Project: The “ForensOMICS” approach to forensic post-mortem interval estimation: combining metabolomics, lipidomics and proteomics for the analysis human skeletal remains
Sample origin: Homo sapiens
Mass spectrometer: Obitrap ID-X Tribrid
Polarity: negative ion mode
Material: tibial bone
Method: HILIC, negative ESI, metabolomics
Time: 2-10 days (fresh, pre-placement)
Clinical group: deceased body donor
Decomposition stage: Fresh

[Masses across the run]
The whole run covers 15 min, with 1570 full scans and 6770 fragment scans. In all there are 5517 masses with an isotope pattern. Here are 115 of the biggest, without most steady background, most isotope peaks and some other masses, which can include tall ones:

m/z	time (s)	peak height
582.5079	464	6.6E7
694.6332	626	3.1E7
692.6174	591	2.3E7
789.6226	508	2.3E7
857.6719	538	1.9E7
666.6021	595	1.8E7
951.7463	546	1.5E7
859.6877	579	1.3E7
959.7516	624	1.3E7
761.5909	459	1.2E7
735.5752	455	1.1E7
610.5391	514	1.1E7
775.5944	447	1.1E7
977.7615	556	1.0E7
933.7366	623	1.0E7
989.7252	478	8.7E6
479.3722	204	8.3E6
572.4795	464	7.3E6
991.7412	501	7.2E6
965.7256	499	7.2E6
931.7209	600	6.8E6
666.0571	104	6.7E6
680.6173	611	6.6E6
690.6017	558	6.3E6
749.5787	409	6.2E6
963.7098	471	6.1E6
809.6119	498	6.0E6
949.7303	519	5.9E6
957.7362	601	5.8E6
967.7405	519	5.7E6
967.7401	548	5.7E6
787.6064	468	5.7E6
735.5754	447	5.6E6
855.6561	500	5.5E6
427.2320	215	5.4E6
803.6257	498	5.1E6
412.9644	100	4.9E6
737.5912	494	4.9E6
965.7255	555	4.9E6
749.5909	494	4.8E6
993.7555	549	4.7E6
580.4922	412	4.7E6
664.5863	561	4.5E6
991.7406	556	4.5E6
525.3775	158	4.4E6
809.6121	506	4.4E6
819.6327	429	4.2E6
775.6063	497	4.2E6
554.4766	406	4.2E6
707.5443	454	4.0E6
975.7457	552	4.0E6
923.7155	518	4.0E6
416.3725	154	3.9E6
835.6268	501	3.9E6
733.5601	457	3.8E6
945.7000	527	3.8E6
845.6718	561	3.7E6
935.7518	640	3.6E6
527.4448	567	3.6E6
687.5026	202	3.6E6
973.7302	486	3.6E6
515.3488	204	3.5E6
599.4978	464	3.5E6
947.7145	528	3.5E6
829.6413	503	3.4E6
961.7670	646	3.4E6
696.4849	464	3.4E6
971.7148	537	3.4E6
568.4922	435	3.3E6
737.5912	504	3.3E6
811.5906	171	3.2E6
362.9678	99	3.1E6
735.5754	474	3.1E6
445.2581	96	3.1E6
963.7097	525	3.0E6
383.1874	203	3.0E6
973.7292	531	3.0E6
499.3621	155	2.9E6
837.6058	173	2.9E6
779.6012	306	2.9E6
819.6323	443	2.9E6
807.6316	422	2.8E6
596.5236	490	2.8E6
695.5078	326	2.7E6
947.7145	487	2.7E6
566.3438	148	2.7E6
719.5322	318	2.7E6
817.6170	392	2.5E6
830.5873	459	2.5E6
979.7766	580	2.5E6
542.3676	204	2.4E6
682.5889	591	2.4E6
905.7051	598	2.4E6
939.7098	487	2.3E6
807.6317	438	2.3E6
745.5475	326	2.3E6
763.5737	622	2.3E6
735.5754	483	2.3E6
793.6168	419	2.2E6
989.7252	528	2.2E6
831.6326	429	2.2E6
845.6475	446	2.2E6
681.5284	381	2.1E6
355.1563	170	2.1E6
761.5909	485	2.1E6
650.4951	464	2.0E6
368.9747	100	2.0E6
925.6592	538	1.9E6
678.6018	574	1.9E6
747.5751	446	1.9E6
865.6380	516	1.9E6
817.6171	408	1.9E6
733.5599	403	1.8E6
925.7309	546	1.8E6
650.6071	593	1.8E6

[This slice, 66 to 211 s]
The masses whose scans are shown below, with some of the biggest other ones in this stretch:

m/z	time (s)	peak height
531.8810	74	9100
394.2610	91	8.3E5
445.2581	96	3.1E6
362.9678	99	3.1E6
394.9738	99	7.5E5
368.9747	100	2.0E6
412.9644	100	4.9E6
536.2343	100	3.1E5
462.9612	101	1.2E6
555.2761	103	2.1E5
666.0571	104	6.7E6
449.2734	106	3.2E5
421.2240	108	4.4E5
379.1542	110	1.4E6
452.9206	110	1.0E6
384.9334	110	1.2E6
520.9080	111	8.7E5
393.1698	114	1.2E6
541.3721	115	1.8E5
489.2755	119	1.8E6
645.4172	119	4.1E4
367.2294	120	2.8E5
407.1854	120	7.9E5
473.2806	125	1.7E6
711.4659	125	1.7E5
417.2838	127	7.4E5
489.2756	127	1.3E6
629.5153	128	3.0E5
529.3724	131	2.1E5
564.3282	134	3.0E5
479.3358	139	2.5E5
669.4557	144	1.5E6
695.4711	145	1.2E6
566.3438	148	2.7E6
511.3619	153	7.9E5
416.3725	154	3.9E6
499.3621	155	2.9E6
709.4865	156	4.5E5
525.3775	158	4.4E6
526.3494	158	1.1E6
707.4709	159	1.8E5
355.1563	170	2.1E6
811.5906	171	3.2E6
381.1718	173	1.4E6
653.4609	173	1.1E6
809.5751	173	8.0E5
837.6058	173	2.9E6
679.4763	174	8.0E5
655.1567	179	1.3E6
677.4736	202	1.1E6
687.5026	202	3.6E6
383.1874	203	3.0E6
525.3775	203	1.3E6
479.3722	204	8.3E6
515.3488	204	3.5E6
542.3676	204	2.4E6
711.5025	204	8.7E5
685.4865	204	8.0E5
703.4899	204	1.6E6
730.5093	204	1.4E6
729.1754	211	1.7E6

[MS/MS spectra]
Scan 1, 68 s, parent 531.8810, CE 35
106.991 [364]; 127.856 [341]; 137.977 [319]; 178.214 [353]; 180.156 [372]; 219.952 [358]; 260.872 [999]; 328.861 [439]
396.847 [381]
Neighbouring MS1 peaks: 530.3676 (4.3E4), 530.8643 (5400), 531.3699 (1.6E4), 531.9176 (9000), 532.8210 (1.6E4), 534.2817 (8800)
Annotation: Likely inorganic or metal-containing ion.

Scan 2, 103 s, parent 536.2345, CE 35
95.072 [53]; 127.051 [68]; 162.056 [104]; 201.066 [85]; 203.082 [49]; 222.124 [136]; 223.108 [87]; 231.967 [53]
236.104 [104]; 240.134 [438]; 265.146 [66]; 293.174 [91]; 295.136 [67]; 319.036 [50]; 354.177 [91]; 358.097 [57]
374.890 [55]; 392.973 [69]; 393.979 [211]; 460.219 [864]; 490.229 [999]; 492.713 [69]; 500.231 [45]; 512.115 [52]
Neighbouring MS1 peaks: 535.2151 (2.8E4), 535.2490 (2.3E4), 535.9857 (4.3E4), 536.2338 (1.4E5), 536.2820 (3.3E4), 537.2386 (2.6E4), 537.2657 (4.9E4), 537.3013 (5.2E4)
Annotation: Ion formula C24H34N5O9-; adduct and structure open.
Annotated peaks:
  127.051: C5H7N2O2-
  162.056: C9H8NO2-
  201.066: C11H9N2O2-
  203.082: C11H11N2O2-
  222.124: C11H16N3O2-
  223.108: C11H15N2O3-
  236.104: C11H14N3O3-
  240.134: C11H18N3O3-
  358.097: C12H16N5O8-
  460.219: C22H30N5O6- (loss of C2H4O3)
  490.229: C23H32N5O7- (loss of CH2O2)

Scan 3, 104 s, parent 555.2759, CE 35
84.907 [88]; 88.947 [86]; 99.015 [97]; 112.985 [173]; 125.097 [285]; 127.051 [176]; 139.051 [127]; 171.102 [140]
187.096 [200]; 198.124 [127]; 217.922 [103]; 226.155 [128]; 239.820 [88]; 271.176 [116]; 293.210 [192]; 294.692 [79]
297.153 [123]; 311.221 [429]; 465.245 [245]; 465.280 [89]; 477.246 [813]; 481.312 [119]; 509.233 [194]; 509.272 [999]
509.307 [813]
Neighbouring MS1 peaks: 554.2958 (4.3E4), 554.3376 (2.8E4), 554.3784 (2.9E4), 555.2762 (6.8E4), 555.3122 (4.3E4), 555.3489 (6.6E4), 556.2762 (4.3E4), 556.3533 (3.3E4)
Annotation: Mass differences fit CH2O2 to 509.272. No formula scored well. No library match. The spectrum may be mixed.

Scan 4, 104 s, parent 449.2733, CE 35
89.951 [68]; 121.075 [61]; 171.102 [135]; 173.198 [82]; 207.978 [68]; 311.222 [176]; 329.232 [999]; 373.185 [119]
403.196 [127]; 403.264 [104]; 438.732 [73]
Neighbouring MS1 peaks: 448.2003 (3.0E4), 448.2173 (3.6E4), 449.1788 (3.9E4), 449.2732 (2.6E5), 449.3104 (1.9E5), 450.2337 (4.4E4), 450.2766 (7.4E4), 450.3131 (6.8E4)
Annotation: Ion formula C22H41O9-; adduct and structure open.
Annotated peaks:
  171.102: C9H15O3-
  311.222: C18H31O4-
  329.232: C18H33O5-

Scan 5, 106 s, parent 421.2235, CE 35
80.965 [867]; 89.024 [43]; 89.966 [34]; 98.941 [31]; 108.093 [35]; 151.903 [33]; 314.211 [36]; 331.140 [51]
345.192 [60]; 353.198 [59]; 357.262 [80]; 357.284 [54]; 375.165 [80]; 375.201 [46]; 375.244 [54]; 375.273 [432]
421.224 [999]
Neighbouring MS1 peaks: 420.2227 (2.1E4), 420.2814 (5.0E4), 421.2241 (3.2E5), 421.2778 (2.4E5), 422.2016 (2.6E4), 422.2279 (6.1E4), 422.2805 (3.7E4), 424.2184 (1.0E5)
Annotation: Ion formula C20H37O7S-; adduct and structure open.
Annotated peaks:
  80.965: HO3S-
  89.024: C3H5O3-
  345.192: C17H29O7- (loss of C3H8S)
  357.262: C20H37O5- (loss of O2S)
  421.224: C20H37O7S- precursor

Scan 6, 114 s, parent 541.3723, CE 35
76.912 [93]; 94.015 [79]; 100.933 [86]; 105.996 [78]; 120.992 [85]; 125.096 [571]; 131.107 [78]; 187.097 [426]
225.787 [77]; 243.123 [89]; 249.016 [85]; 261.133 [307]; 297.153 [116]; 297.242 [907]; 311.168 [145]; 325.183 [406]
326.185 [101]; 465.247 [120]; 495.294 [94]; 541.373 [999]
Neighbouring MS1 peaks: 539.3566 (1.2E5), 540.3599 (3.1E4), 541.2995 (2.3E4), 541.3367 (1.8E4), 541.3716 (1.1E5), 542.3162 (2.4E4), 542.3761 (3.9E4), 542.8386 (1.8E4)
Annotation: Likely formula C30H54O8 ([M-H]-, ion C30H53O8-).
Annotated peaks:
  125.096: C8H13O-
  131.107: C7H15O2-
  187.097: C9H15O4-
  243.123: C12H19O5-
  261.133: C12H21O6-
  297.153: C12H25O8-
  297.242: C18H33O3-
  311.168: C13H27O8-
  325.183: C14H29O8-
  541.373: C30H53O8- precursor

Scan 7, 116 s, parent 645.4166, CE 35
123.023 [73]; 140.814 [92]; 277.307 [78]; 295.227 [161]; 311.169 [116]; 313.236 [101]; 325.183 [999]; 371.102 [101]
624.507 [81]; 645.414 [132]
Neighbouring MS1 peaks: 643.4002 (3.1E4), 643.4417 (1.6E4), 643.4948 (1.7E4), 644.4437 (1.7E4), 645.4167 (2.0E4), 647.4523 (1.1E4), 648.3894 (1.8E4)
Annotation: Tentative formulas, best first: C34H61O11-, score 0.13. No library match.

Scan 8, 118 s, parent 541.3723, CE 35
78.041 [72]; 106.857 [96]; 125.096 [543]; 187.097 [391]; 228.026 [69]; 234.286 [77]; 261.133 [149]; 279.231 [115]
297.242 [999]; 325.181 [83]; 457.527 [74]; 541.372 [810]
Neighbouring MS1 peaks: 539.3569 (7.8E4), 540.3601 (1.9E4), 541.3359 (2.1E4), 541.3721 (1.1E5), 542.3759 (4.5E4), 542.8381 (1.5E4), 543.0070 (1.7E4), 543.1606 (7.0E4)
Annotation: Likely formula C30H54O8 ([M-H]-, ion C30H53O8-).
Annotated peaks:
  125.096: C8H13O-
  187.097: C9H15O4-
  261.133: C12H21O6-
  279.231: C18H31O2-
  297.242: C18H33O3-
  541.372: C30H53O8- precursor

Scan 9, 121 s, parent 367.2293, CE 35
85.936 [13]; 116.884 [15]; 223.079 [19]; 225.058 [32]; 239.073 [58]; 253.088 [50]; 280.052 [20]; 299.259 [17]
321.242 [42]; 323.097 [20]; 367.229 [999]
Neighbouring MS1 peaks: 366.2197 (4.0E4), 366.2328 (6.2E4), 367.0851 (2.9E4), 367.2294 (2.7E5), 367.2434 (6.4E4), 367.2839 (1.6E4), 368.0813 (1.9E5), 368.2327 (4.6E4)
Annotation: Tentative formulas, best first: C21H35O3S-, score 0.14. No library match.

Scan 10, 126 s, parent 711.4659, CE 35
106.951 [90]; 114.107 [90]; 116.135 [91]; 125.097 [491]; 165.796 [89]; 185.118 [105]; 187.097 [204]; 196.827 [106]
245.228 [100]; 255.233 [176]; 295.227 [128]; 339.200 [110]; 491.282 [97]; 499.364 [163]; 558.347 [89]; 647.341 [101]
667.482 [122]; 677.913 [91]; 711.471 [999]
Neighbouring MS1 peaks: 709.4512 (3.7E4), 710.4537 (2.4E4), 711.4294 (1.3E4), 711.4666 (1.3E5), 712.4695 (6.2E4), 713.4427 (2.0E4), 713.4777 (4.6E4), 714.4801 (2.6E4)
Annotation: Tentative formulas, best first: C39H67O11-, score 0.64. Top candidate: [M-H]- of C39H68O11. Assuming C39H67O11-: peaks explained: 667.482 C38H67O9-, 499.364 C28H51O7-, 491.282 C24H43O10-, 339.200 C15H31O8-, 295.227 C18H31O3-, 255.233 C16H31O2-, 245.228 C18H29-, 187.097 C9H15O4-, 185.118 C10H17O3-, 125.097 C8H13O-. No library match.

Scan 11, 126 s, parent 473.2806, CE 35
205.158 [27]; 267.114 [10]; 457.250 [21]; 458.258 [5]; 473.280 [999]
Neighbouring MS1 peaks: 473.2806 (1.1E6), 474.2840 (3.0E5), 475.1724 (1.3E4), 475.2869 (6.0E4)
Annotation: Ion formula C28H42O4P-; adduct and structure open.
Annotated peaks:
  205.158: C14H21O-
  267.114: C14H20O3P-
  457.250: C27H38O4P- (loss of CH4)
  473.280: C28H42O4P- precursor

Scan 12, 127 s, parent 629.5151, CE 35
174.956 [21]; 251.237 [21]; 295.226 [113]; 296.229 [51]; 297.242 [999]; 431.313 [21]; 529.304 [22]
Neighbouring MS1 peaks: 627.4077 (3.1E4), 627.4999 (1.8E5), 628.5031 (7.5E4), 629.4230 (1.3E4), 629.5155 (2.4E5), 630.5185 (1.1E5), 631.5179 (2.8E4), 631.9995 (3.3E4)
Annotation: Tentative formulas, best first: C40H69O5-, score 0.82. Top candidate: [M-H]- of C40H70O5. Assuming C40H69O5-: assigned ions: 297.242 C18H33O3-, 295.226 C18H31O3-. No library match.

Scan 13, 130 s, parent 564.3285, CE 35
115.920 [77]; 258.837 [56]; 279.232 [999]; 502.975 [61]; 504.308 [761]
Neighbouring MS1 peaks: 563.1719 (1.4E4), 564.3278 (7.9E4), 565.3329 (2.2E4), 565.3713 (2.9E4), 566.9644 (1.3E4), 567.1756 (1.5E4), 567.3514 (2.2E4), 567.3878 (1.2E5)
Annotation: [M+HCOO]- of LPC 18:2, C26H50NO7P (rule-based lipid annotation).
Annotated peaks:
  279.232: C18H31O2-
  504.308: C25H47NO7P- (loss of C2H4O2)

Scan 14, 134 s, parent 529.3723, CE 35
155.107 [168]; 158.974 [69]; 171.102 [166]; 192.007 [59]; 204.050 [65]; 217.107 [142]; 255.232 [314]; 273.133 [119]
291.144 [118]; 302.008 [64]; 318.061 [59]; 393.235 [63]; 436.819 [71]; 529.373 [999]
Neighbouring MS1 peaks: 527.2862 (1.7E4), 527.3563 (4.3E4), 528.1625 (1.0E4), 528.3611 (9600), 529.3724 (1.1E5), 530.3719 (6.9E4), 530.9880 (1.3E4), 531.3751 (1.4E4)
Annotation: Likely formula C29H54O8 ([M-H]-, ion C29H53O8-).
Annotated peaks:
  155.107: C9H15O2-
  171.102: C9H15O3-
  217.107: C10H17O5-
  255.232: C16H31O2-
  273.133: C13H21O6-
  291.144: C13H23O7-
  529.373: C29H53O8- precursor

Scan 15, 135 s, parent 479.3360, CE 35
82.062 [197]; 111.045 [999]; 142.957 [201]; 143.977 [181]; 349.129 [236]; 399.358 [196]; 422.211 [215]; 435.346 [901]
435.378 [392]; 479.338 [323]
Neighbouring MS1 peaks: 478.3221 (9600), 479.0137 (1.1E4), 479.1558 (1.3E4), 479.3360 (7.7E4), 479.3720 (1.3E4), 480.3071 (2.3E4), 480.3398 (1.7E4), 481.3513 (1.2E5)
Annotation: Ion formula C28H47O6-; adduct and structure open. Likely class: Glycerolipids. Another ion of the same compound would help confirm this.
Annotated peaks:
  111.045: C6H7O2-
  435.346: C27H47O4- (loss of CO2)
  479.338: C28H47O6- precursor

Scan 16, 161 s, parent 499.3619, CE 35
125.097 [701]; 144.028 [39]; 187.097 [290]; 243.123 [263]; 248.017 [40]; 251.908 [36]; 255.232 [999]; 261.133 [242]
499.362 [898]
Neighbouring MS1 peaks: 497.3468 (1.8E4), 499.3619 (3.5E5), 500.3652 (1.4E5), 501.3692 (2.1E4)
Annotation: Ion formula C28H51O7-; adduct and structure open.
Annotated peaks:
  125.097: C8H13O-
  187.097: C9H15O4-
  243.123: C12H19O5-
  255.232: C16H31O2-
  261.133: C12H21O6-
  499.362: C28H51O7- precursor

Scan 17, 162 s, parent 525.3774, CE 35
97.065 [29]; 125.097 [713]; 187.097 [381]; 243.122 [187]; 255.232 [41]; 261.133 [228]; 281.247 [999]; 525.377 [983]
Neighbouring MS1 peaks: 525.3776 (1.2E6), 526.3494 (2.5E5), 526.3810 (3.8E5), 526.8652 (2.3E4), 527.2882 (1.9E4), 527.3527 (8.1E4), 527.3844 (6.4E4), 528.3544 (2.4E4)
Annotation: Ion formula C30H53O7-; adduct and structure open.
Annotated peaks:
  125.097: C8H13O-
  187.097: C9H15O4-
  243.122: C12H19O5-
  255.232: C16H31O2-
  261.133: C12H21O6-
  281.247: C18H33O2-
  525.377: C30H53O7- precursor

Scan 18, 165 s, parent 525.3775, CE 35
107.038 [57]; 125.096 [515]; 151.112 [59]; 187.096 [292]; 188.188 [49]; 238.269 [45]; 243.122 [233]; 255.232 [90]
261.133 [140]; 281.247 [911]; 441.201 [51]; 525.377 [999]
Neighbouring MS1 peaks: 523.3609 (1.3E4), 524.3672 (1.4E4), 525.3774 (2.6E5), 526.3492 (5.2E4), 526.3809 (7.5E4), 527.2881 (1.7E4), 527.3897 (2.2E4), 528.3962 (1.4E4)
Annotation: Ion formula C30H53O7-; adduct and structure open.
Annotated peaks:
  125.096: C8H13O-
  151.112: C10H15O-
  187.096: C9H15O4-
  243.122: C12H19O5-
  255.232: C16H31O2-
  261.133: C12H21O6-
  281.247: C18H33O2-
  525.377: C30H53O7- precursor

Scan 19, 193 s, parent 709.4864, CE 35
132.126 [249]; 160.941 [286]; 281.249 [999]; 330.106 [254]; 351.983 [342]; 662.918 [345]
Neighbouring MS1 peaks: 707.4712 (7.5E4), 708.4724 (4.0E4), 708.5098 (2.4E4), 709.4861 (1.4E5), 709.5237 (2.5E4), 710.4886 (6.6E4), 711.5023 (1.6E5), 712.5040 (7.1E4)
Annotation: Ion formula C38H70NaO10-; adduct and structure open. Another ion of the same compound would help confirm this.
Annotated peaks:
  281.249: C18H33O2-

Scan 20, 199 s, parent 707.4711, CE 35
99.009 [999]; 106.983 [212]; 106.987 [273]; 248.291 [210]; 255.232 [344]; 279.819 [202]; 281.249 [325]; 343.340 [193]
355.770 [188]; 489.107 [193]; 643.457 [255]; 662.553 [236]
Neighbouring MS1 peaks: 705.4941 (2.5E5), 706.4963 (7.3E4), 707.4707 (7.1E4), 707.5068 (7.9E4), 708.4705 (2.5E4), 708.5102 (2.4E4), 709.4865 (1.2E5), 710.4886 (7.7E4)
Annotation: Ion formula C38H66F3O8-; adduct and structure open. Likely class: Fatty Acyls. Another ion of the same compound would help confirm this.
Annotated peaks:
  255.232: C16H31O2-
  281.249: C18H33O2-
  343.340: C22H44FO-

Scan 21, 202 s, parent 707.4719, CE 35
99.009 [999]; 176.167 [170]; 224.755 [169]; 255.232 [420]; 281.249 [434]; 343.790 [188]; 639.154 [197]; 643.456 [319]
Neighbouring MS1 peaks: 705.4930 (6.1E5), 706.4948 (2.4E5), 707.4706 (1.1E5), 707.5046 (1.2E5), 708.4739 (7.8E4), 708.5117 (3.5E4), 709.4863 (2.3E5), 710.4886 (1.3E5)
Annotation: Best ion formula, uncertain: C38H66F3O8-. Another ion of the same compound would help confirm this. The spectrum may be mixed.
Annotated peaks:
  255.232: C16H31O2-
  281.249: C18H33O2-

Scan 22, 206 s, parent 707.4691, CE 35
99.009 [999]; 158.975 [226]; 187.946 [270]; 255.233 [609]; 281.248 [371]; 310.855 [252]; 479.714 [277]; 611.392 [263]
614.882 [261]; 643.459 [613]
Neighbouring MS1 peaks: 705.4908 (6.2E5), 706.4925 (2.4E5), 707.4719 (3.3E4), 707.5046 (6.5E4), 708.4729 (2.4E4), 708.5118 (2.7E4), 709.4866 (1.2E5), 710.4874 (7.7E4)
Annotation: Best ion formula, uncertain: C40H67O10-. A better scan would help confirm this. The spectrum may be mixed.
Annotated peaks:
  99.009: C4H3O3-
  255.233: C16H31O2-
  281.248: C18H33O2-
  611.392: C37H55O7-
  643.459: C39H63O7- (loss of CH2O2 + H2O)

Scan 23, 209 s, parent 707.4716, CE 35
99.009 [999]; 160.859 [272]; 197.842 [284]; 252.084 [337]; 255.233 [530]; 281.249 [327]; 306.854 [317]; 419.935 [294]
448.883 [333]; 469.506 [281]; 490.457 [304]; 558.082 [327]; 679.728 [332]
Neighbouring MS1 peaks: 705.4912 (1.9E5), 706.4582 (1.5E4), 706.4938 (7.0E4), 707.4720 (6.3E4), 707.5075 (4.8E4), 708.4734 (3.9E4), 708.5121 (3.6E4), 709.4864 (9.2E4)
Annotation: Best ion formula, uncertain: C40H67O10-. A better scan would help confirm this.
Annotated peaks:
  99.009: C4H3O3-
  255.233: C16H31O2-
  281.249: C18H33O2-

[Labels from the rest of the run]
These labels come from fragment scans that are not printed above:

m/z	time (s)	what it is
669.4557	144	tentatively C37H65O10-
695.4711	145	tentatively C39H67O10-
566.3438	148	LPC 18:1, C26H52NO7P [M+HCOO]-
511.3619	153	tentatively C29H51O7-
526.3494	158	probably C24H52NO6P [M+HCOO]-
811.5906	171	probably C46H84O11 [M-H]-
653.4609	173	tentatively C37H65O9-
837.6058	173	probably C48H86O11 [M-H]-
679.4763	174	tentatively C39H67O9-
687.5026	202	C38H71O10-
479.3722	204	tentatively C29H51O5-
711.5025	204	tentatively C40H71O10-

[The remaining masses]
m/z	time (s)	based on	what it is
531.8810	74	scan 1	probably an inorganic or metal-containing ion
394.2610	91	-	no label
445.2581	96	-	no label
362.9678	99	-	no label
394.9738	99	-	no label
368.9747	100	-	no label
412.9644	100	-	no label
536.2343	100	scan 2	C24H34N5O9-
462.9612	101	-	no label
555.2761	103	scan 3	no label
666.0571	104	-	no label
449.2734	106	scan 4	C22H41O9-
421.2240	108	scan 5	C20H37O7S-
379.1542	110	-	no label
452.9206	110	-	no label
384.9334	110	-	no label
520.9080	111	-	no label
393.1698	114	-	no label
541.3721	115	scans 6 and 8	probably C30H54O8 [M-H]-
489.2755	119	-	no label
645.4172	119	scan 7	no label
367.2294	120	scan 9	no label
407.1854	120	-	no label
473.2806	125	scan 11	C28H42O4P-
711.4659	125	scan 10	no label
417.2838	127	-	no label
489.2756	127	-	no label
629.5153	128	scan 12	no label
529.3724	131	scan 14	probably C29H54O8 [M-H]-
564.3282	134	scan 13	LPC 18:2, C26H50NO7P [M+HCOO]-
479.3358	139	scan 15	probably C28H47O6-
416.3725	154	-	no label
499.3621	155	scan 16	C28H51O7-
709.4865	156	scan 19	probably C38H70NaO10-
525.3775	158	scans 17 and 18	C30H53O7-
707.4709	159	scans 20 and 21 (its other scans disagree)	probably C38H66F3O8-
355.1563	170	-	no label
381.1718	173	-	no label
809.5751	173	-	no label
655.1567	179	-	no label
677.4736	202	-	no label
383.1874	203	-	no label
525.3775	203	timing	probably [M+HCOO]- of the molecule that gives 479.3722 (tentatively C29H52O5)
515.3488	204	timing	probably [M+Cl]- of the molecule that gives 479.3722 (tentatively C29H52O5)
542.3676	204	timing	probably [M+NO3]- of the molecule that gives 479.3722 (tentatively C29H52O5)
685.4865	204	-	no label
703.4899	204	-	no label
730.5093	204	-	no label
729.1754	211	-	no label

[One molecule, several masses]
- At 204 s, 4 masses probably come from one molecule, C29H52O5: 479.3722 [M-H]-, 525.3775 [M+HCOO]-, 515.3488 [M+Cl]- and 542.3676 [M+NO3]-.